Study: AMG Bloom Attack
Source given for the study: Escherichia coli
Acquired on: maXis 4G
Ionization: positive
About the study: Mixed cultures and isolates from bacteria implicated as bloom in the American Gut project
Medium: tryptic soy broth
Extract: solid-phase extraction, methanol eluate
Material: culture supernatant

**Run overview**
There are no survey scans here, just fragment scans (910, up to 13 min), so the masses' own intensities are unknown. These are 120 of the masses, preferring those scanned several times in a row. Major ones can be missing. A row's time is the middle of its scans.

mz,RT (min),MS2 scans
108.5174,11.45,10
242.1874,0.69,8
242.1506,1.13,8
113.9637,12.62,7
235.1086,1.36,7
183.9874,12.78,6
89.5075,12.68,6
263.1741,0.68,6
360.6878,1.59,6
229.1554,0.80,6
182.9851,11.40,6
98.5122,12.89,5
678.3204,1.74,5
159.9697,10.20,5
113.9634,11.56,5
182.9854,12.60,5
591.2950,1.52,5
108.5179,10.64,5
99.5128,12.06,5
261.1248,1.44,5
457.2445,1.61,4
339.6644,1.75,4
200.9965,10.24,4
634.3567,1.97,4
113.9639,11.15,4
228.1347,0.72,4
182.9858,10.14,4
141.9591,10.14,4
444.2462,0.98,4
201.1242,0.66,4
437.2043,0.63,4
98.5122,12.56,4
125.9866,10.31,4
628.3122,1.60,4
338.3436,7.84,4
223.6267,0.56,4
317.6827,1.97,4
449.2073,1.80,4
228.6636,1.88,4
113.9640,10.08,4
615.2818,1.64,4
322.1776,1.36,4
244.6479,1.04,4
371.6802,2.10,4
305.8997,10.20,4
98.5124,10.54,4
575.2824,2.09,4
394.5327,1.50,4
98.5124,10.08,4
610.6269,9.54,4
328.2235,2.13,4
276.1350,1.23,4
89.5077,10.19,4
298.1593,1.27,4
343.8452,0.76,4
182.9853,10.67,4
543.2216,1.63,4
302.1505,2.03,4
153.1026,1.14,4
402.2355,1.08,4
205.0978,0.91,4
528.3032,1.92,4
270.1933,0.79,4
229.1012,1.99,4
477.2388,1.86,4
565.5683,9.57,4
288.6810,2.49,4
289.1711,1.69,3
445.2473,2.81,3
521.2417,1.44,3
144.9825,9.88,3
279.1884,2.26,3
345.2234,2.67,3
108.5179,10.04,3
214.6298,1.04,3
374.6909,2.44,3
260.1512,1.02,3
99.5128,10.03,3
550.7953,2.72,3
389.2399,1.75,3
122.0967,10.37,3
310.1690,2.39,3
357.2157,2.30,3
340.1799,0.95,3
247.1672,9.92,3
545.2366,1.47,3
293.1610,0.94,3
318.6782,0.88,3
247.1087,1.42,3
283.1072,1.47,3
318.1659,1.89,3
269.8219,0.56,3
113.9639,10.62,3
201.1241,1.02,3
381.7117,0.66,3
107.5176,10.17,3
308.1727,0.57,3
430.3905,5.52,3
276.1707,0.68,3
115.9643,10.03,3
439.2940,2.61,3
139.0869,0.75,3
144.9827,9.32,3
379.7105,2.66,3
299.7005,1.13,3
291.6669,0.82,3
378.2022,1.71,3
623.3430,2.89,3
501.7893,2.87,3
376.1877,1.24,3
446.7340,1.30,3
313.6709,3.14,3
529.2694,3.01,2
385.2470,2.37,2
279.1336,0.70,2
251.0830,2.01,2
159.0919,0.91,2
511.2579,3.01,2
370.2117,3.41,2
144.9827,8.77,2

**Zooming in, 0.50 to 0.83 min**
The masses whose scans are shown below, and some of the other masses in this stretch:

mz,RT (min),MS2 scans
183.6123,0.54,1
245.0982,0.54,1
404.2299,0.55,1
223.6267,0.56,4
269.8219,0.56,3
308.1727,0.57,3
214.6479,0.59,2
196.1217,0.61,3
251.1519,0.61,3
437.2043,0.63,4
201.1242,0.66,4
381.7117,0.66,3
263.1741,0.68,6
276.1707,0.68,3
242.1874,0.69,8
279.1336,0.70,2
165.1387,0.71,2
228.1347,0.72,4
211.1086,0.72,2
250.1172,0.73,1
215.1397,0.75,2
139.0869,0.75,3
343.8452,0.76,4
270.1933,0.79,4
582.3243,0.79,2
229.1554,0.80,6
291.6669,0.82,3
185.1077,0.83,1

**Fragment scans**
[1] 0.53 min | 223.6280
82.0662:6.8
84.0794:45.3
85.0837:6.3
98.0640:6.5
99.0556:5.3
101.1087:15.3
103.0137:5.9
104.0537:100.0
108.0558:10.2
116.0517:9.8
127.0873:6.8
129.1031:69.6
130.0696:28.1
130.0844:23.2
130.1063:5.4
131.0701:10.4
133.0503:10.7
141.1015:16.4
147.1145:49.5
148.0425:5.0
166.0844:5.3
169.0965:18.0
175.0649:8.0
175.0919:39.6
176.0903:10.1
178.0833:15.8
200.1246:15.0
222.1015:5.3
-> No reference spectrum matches. Formula: undetermined.

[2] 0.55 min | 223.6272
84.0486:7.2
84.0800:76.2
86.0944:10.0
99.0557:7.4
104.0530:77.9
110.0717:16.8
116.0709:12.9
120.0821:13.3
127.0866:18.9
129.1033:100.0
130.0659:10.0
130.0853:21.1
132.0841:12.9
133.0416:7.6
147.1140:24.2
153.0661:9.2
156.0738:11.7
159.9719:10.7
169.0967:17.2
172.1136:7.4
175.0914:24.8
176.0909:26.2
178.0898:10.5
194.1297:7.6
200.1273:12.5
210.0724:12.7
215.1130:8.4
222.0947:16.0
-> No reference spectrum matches. Formula: undetermined.

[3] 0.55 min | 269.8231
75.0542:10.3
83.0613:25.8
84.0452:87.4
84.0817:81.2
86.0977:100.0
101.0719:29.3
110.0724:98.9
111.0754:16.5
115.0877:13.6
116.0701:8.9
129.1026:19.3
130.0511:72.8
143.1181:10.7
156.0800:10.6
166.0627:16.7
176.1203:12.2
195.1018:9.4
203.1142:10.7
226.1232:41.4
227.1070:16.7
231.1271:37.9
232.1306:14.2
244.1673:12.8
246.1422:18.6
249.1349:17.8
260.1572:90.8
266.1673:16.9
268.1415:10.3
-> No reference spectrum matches. Formula: undetermined.

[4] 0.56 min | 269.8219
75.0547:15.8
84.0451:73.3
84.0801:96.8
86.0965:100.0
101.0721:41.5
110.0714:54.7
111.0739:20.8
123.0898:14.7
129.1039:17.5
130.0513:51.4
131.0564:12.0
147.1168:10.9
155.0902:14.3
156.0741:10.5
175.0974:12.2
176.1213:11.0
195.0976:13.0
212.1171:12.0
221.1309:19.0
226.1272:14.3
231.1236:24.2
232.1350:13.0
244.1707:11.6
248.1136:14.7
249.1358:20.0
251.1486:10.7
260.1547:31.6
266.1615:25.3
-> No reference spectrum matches. Formula: undetermined.

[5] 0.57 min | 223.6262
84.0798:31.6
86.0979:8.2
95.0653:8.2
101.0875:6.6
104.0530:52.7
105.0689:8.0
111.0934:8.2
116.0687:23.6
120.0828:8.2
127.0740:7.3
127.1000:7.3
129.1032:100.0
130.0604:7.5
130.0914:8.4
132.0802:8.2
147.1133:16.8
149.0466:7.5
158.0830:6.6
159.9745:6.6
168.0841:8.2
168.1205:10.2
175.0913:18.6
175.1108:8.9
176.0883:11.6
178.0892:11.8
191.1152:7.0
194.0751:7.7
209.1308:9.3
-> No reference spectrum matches. Formula: undetermined.

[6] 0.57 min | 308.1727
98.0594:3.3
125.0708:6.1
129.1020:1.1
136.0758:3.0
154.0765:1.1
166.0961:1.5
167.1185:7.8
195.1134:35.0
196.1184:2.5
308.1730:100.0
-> Likely formula C14H21N5O3 ([M+H]+, ion C14H22N5O3+).
Annotated peaks: 308.1730: C14H22N5O3+ precursor; 195.1134: C10H15N2O2+ (C4H7N3O lost); 167.1185: C9H15N2O+ (C5H7N3O2 lost); 166.0961: C8H12N3O+ (C6H10N2O2 lost); 136.0758: C8H10NO+ (C6H12N4O2 lost); 125.0708: C6H9N2O+ (C8H13N3O2 lost); 98.0594: C5H8NO+

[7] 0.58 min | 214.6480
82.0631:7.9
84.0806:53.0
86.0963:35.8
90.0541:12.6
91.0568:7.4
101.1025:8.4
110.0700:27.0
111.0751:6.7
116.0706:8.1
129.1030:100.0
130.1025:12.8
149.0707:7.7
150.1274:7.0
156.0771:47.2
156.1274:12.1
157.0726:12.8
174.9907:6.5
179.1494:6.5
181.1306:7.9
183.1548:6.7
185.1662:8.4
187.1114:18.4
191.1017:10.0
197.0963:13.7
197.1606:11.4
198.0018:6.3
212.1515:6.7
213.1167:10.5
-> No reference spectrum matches. Formula: undetermined.

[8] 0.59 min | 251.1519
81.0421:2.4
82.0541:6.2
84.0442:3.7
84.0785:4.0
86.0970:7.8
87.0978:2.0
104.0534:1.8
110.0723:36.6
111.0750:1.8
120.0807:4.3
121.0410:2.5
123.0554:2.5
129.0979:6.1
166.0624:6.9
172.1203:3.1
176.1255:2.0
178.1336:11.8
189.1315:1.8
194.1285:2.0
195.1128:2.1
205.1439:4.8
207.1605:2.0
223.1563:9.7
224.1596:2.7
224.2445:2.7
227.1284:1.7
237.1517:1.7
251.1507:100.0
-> Ion formula probably C12H19N4O2+.
Annotated peaks: 251.1507: C12H19N4O2+ precursor; 223.1563: C11H19N4O+ (CO lost); 207.1605: C11H19N4+ (CO2 lost); 205.1439: C11H17N4+ (CH2O2 lost); 195.1128: C10H15N2O2+ (C2H4N2 lost); 194.1285: C10H16N3O+ (C2H3NO lost); 178.1336: C10H16N3+ (C2H3NO2 lost); 166.0624: C7H8N3O2+ (C5H11N lost); 123.0554: C6H7N2O+ (C6H12N2O lost); 121.0410: C6H5N2O+ (C6H14N2O lost); 120.0807: C8H10N+ (C4H9N3O2 lost); 86.0970: C5H12N+ (C7H7N3O2 lost); 84.0442: C4H6NO+ (C8H13N3O lost)

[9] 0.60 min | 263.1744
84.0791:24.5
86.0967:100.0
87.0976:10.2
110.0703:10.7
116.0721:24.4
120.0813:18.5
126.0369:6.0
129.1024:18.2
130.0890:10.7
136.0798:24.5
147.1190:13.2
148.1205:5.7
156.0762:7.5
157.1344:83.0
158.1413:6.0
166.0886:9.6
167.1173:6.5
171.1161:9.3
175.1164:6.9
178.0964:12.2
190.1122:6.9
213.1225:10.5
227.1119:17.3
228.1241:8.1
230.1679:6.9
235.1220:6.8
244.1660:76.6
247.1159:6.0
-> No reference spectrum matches. Formula: undetermined. Fragments with one fitting formula: 157.1344 C8H17N2O+, 120.0813 C8H10N+, 86.0967 C5H12N+, 84.0791 C5H10N+. Often a marker: 120.0813 (phenylalanine immonium), 86.0967 (leucine or isoleucine immonium), 84.0791 (lysine or pipecolate immonium); isomers are possible.

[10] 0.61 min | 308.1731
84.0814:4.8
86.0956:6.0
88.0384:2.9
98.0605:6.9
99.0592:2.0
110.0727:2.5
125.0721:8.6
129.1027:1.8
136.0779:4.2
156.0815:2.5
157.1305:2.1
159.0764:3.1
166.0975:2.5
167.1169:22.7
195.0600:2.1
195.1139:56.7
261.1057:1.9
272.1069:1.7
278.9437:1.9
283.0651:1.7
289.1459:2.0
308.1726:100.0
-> Likely formula C14H21N5O3 ([M+H]+, ion C14H22N5O3+).
Annotated peaks: 308.1726: C14H22N5O3+ precursor; 195.1139: C10H15N2O2+ (C4H7N3O lost); 167.1169: C9H15N2O+ (C5H7N3O2 lost); 166.0975: C8H12N3O+ (C6H10N2O2 lost); 159.0764: C6H11N2O3+ (C8H11N3 lost); 156.0815: C11H10N+ (C3H12N4O3 lost); 125.0721: C6H9N2O+ (C8H13N3O2 lost); 98.0605: C5H8NO+; 88.0384: C3H6NO2+; 86.0956: C5H12N+; 84.0814: C5H10N+

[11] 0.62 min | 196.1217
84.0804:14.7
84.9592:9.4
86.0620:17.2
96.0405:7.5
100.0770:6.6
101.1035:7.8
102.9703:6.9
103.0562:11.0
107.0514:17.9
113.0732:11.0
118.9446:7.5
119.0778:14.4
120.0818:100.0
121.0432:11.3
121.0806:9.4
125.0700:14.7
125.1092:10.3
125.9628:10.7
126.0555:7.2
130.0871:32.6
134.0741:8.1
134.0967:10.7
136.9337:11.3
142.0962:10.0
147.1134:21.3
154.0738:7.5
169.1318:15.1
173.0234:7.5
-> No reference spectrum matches. Formula: undetermined. Fragments with one fitting formula: 134.0967 C9H12N+.

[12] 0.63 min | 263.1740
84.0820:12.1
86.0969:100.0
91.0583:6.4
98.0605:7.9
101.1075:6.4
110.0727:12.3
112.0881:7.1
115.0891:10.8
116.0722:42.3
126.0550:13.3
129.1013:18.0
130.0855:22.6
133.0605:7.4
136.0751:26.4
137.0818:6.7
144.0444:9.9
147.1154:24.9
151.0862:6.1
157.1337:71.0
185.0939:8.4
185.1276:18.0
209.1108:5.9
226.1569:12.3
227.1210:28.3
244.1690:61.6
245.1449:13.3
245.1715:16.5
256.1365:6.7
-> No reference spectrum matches. Formula: undetermined. Neutral losses: C6H6 to 185.1276. Fragments with one fitting formula: 101.1075 C5H13N2+, 86.0969 C5H12N+, 84.0820 C5H10N+. Often a marker: 86.0969 (leucine or isoleucine immonium); isomers are possible.

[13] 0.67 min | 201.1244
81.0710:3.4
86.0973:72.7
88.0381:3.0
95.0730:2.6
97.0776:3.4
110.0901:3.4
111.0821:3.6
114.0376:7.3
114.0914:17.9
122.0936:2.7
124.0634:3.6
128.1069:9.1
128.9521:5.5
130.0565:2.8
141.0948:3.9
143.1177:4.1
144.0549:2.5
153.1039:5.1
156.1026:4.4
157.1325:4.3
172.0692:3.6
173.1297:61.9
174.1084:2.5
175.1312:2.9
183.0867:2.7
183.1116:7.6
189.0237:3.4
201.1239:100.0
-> Likely formula C9H16N2O3 ([M+H]+, ion C9H17N2O3+).
Structure candidates for C9H16N2O3 [M+H]+, most likely first: CC(C)CC1N=C(O)C(CO)N=C1O (0.29); not listed (0.71)
Annotated peaks: 201.1239: C9H17N2O3+ precursor; 183.1116: C9H15N2O2+ (H2O lost); 173.1297: C8H17N2O2+ (CO lost); 157.1325: C8H17N2O+ (CO2 lost); 156.1026: C8H14NO2+ (CH3NO lost); 143.1177: C7H15N2O+ (C2H2O2 lost); 128.1069: C7H14NO+ (C2H3NO2 lost); 114.0914: C6H12NO+ (C3H5NO2 lost); 88.0381: C3H6NO2+ (C6H11NO lost); 86.0973: C5H12N+ (C4H5NO3 lost); 81.0710: C6H9+ (C3H8N2O3 lost)

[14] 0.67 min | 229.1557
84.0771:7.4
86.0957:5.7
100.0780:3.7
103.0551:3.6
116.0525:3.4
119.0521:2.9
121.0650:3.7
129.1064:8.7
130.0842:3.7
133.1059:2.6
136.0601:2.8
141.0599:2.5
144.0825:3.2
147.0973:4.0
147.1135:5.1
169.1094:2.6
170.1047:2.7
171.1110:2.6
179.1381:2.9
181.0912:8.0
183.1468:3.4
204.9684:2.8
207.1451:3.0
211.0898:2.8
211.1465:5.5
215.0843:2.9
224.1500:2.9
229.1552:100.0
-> Composition C11H21N2O3+; not identified further. A better scan would help confirm this.

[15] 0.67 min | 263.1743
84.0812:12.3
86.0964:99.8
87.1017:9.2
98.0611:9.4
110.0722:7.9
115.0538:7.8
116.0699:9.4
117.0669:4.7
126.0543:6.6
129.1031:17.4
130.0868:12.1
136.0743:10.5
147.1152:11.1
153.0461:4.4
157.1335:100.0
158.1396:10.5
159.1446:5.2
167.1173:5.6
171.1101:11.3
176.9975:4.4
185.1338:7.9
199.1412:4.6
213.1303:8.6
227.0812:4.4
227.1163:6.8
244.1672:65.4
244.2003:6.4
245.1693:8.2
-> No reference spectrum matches. Formula: undetermined. Fragments with one fitting formula: 116.0699 C5H10NO2+, 98.0611 C5H8NO+, 86.0964 C5H12N+, 84.0812 C5H10N+. Often a marker: 86.0964 (leucine or isoleucine immonium); isomers are possible.

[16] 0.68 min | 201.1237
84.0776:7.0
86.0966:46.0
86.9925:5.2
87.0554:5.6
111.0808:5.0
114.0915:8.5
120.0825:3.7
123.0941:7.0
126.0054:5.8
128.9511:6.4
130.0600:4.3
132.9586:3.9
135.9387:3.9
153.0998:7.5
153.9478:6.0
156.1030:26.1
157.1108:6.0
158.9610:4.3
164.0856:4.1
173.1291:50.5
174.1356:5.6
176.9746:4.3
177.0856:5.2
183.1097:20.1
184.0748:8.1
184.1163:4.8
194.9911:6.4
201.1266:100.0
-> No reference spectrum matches. Tentative formulas, best first: C9H17N2O3+ 0.83. The first would be C9H16N2O3 as [M+H]+. Under C9H17N2O3+: peaks explained: 173.1291 C8H17N2O2+, 156.1030 C8H14NO2+, 114.0915 C6H12NO+, 111.0808 C7H11O+, 87.0554 C3H7N2O+, 86.0966 C5H12N+. Neutral losses: CO to 173.1291, CH3NO to 156.1030.

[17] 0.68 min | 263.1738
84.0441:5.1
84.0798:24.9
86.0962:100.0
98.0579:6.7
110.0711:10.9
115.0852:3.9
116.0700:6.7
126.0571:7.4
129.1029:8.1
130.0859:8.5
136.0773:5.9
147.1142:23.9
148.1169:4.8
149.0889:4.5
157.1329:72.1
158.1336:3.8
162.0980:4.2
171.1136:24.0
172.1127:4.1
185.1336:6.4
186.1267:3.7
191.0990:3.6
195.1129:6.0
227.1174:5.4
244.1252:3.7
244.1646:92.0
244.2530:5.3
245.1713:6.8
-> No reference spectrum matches. Formula: undetermined. Fragments with one fitting formula: 116.0700 C5H10NO2+, 86.0962 C5H12N+, 84.0798 C5H10N+. Often a marker: 86.0962 (leucine or isoleucine immonium), 84.0798 (lysine or pipecolate immonium); isomers are possible.

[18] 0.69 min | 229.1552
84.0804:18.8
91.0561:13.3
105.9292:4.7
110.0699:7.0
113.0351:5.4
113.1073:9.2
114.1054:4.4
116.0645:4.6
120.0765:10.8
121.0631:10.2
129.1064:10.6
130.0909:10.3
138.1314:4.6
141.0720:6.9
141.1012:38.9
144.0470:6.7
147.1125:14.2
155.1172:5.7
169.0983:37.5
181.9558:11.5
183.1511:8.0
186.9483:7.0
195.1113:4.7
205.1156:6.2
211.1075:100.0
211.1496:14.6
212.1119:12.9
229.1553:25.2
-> Likely formula C11H20N2O3 ([M+H]+, ion C11H21N2O3+). Much of the strong signal is not assigned to this ion.

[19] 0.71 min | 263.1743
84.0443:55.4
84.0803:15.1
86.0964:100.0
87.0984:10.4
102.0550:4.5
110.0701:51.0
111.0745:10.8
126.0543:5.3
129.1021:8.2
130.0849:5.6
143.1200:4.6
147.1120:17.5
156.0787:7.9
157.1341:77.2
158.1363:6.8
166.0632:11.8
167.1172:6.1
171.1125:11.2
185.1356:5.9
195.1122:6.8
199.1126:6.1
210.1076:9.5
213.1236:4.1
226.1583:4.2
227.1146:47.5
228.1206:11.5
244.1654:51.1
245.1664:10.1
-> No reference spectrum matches. Tentative formulas, best first: C15H23N2O2+ 0.28. Fragments with one fitting formula: 86.0964 C5H12N+, 84.0803 C5H10N+. Often a marker: 86.0964 (leucine or isoleucine immonium), 84.0803 (lysine or pipecolate immonium); isomers are possible.

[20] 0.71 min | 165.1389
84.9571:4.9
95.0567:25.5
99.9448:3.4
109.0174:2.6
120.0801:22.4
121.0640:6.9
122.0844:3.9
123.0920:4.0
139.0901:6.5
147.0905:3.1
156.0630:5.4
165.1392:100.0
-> Composition C10H17N2+; not identified further. A better scan would help confirm this.

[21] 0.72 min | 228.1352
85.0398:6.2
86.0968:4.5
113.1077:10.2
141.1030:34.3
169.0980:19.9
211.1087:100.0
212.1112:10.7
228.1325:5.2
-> Likely formula C10H17N3O3 ([M+H]+, ion C10H18N3O3+).
Structure candidates for C10H17N3O3 [M+H]+, most likely first: Cordycedipeptide A, CCC(C)C1NC(=O)C(CC(N)=O)NC1=O (0.39); CC(C)CC1NC(=O)C(CC(N)=O)NC1=O (0.20); not listed (0.41)
Annotated peaks: 228.1325: C10H18N3O3+ precursor; 211.1087: C10H15N2O3+ (NH3 lost); 169.0980: C8H13N2O2+ (C2H5NO lost); 141.1030: C7H13N2O+ (C3H5NO2 lost); 113.1077: C6H13N2+ (C4H5NO3 lost); 86.0968: C5H12N+ (C5H6N2O3 lost); 85.0398: C3H5N2O+ (C7H13NO2 lost)

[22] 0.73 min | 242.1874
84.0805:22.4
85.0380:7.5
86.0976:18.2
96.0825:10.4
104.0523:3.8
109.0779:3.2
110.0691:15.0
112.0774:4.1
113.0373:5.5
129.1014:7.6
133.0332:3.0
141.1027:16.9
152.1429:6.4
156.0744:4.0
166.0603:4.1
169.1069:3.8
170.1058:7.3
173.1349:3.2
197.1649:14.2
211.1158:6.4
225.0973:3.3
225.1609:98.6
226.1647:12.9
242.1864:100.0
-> Ion formula probably C12H24N3O2+. A better scan would help confirm this.
Structure candidates, most likely first: H-Lys-Leu-OH, CC(C)CC(NC(=O)C(N)CCCCN)C(=O)O as [M+H-H2O]+ (0.22); 3-(4-aminobutyl)-6-(2-methylpropyl)piperazine-2,5-dione, CC(C)CC1NC(=O)C(CCCCN)NC1=O as [M+H]+ (0.03); not listed (0.75)
Annotated peaks: 242.1864: C12H24N3O2+ precursor; 225.1609: C12H21N2O2+ (NH3 lost); 197.1649: C11H21N2O+ (CH3NO lost); 152.1429: C10H18N+ (C2H6N2O2 lost); 141.1027: C7H13N2O+ (C5H11NO lost); 129.1014: C6H13N2O+ (C6H11NO lost); 113.0373: C9H5+; 86.0976: C5H12N+ (C7H12N2O2 lost); 85.0380: C3H5N2O+ (C9H19NO lost); 84.0805: C5H10N+ (C7H14N2O2 lost)

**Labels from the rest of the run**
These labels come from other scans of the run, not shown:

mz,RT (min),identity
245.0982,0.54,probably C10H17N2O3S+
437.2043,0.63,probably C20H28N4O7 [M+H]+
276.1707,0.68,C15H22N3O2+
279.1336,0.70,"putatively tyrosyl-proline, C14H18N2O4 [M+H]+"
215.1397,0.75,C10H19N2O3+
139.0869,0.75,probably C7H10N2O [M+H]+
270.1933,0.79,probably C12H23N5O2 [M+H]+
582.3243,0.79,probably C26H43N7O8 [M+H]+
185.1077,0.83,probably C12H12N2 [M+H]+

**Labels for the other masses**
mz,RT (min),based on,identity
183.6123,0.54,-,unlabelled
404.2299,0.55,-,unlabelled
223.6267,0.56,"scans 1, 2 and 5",unlabelled
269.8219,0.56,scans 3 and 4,unlabelled
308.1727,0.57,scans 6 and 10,probably C14H21N5O3 [M+H]+
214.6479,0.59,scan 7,unlabelled
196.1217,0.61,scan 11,unlabelled
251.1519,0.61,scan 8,tentatively C12H19N4O2+
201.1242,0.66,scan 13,probably C9H16N2O3 [M+H]+
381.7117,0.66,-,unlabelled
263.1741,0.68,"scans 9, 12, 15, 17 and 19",unlabelled
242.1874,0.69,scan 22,tentatively C12H24N3O2+
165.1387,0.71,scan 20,probably C10H17N2+
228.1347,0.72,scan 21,probably C10H17N3O3 [M+H]+
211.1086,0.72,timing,probably [M+H-NH3]+ of the molecule that gives 228.1347 (C10H17N3O3)
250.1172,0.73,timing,probably [M+Na]+ of the molecule that gives 228.1347 (C10H17N3O3)
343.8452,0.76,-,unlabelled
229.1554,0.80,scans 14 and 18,probably C11H20N2O3 [M+H]+ (the spectrum may be mixed)
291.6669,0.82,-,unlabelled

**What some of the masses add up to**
- At 0.72 min, 3 masses probably come from one molecule, C10H17N3O3: 228.1347 [M+H]+, 250.1172 [M+Na]+ and 211.1086 [M+H-NH3]+.